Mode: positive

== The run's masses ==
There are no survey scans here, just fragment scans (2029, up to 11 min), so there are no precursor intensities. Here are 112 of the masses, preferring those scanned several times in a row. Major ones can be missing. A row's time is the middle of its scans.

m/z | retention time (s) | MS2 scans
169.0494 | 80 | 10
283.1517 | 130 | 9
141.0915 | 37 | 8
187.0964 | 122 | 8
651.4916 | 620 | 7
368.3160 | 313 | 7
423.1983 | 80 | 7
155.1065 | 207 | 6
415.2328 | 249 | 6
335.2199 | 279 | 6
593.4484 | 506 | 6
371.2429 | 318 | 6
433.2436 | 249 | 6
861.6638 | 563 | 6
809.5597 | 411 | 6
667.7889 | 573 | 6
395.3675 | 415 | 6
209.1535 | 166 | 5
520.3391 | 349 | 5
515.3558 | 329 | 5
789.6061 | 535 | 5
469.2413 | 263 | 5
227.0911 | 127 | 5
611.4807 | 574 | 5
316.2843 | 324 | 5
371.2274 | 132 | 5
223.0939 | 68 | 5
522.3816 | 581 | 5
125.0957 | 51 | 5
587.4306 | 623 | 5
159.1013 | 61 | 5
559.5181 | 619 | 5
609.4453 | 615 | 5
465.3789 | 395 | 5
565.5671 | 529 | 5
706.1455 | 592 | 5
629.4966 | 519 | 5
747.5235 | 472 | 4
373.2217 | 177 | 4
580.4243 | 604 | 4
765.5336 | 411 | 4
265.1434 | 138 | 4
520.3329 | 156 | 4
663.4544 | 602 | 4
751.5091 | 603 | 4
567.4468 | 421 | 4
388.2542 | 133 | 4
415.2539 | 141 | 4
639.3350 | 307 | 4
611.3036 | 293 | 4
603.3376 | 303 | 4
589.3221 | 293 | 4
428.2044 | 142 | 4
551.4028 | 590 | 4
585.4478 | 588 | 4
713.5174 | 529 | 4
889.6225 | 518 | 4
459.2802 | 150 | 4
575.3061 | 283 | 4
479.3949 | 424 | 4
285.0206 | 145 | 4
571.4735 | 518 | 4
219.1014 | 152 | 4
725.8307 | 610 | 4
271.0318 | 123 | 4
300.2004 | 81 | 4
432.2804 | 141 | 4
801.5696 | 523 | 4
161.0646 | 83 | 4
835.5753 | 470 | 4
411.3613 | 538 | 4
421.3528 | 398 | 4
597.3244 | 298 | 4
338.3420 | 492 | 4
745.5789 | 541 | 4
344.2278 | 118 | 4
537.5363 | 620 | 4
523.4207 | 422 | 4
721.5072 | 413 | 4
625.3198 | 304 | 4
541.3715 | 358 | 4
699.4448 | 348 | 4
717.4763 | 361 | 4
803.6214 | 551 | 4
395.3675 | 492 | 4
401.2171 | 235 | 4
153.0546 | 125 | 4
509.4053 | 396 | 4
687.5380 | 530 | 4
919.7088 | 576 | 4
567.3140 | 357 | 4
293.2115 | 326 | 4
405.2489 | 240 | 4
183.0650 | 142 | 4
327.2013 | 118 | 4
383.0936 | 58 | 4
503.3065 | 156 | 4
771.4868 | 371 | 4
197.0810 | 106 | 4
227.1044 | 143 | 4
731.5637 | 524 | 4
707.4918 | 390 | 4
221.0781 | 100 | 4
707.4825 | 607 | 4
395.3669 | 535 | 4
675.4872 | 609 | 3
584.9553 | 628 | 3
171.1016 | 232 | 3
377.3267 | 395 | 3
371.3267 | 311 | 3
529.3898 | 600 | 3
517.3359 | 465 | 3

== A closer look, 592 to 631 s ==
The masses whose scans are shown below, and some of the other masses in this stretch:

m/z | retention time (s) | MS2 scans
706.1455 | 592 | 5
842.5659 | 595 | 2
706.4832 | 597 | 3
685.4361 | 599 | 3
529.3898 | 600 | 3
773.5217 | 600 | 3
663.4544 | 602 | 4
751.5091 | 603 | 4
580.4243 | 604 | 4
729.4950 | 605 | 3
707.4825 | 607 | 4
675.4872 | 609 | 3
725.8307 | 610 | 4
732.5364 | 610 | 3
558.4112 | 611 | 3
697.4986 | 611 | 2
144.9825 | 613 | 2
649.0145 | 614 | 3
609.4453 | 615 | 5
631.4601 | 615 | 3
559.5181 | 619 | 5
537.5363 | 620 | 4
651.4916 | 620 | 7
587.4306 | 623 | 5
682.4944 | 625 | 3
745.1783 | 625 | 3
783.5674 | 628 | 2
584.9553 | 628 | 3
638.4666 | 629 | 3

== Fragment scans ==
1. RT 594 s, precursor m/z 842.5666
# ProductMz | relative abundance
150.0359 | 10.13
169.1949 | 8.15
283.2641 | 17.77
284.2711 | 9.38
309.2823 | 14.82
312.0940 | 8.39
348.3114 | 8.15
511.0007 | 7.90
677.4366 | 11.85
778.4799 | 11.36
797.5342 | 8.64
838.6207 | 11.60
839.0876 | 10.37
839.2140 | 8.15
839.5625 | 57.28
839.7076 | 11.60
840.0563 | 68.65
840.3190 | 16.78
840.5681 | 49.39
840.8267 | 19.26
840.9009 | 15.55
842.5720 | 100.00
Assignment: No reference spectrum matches. No confident formula. Fragments with one fitting formula: 169.1949 C12H25+.

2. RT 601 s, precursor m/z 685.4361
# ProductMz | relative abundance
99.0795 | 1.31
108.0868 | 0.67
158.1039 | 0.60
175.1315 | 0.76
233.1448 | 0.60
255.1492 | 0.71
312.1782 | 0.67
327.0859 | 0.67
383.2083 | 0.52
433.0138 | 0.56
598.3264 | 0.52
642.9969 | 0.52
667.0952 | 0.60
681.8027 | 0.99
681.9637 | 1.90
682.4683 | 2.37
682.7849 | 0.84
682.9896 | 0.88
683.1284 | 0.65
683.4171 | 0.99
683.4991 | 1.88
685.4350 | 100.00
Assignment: Composition C42H63NaO4P+; not identified further. Another ion of the same compound would help confirm this.

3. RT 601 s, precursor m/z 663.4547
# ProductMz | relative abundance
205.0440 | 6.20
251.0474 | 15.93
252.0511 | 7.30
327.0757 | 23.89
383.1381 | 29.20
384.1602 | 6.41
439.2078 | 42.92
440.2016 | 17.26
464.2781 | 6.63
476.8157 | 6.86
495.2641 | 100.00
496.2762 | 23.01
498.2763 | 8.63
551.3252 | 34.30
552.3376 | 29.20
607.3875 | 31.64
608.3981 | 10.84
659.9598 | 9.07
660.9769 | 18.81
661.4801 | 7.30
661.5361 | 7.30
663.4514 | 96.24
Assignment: Composition C42H64O4P+; not identified further. This scan alone may not settle the call.

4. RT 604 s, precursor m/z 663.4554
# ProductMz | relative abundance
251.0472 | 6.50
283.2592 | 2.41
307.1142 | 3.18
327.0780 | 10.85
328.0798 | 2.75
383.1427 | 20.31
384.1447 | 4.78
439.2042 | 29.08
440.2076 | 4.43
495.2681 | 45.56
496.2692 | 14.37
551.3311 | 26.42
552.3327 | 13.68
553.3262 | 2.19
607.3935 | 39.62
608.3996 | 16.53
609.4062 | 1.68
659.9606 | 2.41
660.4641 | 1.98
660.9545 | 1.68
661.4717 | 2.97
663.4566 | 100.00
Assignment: Composition C42H64O4P+; not identified further.

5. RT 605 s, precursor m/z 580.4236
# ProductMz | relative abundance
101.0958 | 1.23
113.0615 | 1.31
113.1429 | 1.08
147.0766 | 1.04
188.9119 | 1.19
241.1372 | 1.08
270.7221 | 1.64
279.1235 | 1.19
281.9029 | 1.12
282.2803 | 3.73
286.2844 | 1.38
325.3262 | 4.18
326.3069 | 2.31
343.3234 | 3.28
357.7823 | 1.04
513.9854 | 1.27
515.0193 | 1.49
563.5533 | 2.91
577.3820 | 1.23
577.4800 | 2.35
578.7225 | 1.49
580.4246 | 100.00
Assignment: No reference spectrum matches. No confident formula. Fragments with one fitting formula: 147.0766 C5H11N2O3+, 101.0958 C6H13O+.

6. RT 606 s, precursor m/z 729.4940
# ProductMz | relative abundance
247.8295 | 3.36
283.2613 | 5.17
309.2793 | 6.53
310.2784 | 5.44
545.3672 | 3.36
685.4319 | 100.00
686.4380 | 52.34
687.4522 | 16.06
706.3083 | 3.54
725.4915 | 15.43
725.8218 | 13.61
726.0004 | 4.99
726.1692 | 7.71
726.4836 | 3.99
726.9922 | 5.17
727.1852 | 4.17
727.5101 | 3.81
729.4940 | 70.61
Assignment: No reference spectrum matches. Tentative formulas, best first: C43H69O9+, score 0.15.

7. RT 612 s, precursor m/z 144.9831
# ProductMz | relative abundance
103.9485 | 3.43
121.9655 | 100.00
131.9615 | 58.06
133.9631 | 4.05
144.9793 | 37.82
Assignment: Reads as inorganic or metal-containing ion.

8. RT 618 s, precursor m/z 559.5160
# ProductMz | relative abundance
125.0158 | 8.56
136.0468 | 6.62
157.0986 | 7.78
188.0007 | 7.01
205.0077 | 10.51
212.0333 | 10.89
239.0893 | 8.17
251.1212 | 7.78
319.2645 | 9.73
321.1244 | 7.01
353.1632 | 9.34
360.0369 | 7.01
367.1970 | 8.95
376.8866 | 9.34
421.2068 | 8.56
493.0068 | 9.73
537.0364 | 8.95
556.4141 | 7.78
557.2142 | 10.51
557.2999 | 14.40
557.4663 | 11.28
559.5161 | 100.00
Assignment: Best ion formula, uncertain: C34H68N2NaO2+. Another ion of the same compound would help confirm this.

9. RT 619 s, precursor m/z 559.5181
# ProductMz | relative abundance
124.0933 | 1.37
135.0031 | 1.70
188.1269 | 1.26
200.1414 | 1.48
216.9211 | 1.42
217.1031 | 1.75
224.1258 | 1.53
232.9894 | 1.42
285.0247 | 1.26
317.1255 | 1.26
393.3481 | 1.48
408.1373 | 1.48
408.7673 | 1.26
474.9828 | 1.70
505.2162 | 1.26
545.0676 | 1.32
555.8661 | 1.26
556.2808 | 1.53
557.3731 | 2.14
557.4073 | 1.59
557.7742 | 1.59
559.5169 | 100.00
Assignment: Best ion formula, uncertain: C34H68N2NaO2+. Another ion of the same compound would help confirm this.

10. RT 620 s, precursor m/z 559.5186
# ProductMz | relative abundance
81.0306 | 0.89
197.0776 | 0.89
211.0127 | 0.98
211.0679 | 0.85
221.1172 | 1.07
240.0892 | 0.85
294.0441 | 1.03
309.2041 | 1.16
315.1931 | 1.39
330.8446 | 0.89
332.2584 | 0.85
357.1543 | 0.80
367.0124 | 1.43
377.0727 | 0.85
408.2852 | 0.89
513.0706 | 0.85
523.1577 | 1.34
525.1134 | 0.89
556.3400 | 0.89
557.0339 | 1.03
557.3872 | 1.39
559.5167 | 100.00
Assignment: Best ion formula, uncertain: C34H68N2NaO2+. Another ion of the same compound would help confirm this.

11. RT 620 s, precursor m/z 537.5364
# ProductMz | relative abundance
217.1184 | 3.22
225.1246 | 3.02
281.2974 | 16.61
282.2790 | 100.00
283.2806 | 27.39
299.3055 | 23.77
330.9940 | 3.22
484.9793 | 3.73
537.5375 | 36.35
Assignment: [M+H]+ of C34H68N2O2; a weak lead is N-[2-(hexadecanoylamino)ethyl]hexadecanamide, CCCCCCCCCCCCCCCC(=O)NCCNC(=O)CCCCCCCCCCCCCCC or something close to it.
Annotated peaks: m/z 282.2790 C18H36NO+; m/z 299.3055 C18H39N2O+; m/z 537.5375 C34H69N2O2+ precursor

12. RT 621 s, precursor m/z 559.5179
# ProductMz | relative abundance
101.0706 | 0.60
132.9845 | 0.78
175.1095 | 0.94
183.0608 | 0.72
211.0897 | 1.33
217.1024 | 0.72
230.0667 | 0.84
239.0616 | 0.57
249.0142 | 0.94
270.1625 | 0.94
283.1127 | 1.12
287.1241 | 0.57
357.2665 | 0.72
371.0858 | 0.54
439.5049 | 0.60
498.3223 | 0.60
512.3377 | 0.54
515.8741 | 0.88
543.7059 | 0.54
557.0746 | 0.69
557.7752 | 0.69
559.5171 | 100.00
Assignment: Comes out with scan 11, and together they fit one molecule, C34H68N2O2, as [M+H]+ there and [M+Na]+ here. So this ion is probably C34H68N2NaO2+.

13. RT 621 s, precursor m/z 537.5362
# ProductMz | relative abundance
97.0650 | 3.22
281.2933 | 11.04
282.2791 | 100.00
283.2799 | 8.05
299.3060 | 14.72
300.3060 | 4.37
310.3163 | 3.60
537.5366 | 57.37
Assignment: [M+H]+ of C34H68N2O2; a weak lead is N-[2-(hexadecanoylamino)ethyl]hexadecanamide, CCCCCCCCCCCCCCCC(=O)NCCNC(=O)CCCCCCCCCCCCCCC or something close to it. Likely class: Fatty Acyls. This scan alone may not settle the call.
Annotated peaks: m/z 282.2791 C18H36NO+; m/z 299.3060 C18H39N2O+; m/z 537.5366 C34H69N2O2+ precursor

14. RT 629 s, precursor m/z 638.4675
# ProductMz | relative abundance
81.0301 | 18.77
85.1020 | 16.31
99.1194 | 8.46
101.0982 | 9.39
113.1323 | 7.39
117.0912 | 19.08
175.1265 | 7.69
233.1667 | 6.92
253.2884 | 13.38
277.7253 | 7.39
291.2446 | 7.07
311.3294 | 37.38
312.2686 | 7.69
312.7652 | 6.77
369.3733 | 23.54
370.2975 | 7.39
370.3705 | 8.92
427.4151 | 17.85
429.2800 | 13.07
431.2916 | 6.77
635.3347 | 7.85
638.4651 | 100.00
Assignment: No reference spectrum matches. No confident formula. Fragments with one fitting formula: 117.0912 C6H13O2+, 113.1323 C8H17+.

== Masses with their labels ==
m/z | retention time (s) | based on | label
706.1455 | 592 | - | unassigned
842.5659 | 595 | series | probably an ethoxylated polymer, in a series with steps of C2H4O
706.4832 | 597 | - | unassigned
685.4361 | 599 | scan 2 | probably C42H63NaO4P+
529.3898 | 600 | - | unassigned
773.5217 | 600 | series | probably an ethoxylated polymer, in a series with steps of C2H4O
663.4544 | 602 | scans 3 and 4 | probably C42H64O4P+, in a PEG-type series, so probably a contaminant
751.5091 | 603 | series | probably an ethoxylated polymer, in a series with steps of C2H4O
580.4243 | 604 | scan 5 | unassigned
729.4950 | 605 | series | probably an ethoxylated polymer, in a series with steps of C2H4O
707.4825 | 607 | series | probably an ethoxylated polymer, in a series with steps of C2H4O
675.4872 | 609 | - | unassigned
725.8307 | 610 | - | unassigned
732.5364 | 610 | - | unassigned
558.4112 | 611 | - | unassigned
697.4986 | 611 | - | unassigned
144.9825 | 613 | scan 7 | probably an inorganic or metal-containing ion
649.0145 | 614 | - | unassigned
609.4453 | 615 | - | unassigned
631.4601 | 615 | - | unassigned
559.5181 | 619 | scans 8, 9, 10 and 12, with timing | probably [M+Na]+ of the molecule that gives 537.5363 (tentatively N-[2-(hexadecanoylamino)ethyl]hexadecanamide or an isomer), usually a lab contaminant
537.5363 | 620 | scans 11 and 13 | tentatively N-[2-(hexadecanoylamino)ethyl]hexadecanamide or an isomer, C34H68N2O2 [M+H]+, usually a lab contaminant
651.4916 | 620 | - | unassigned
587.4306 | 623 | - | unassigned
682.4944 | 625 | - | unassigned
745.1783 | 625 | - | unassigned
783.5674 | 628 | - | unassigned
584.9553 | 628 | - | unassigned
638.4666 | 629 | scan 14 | unassigned

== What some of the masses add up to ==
- At 620 s, 2 masses probably come from one molecule, tentatively N-[2-(hexadecanoylamino)ethyl]hexadecanamide or an isomer (C34H68N2O2), usually a lab contaminant: 537.5363 [M+H]+ and 559.5181 [M+Na]+.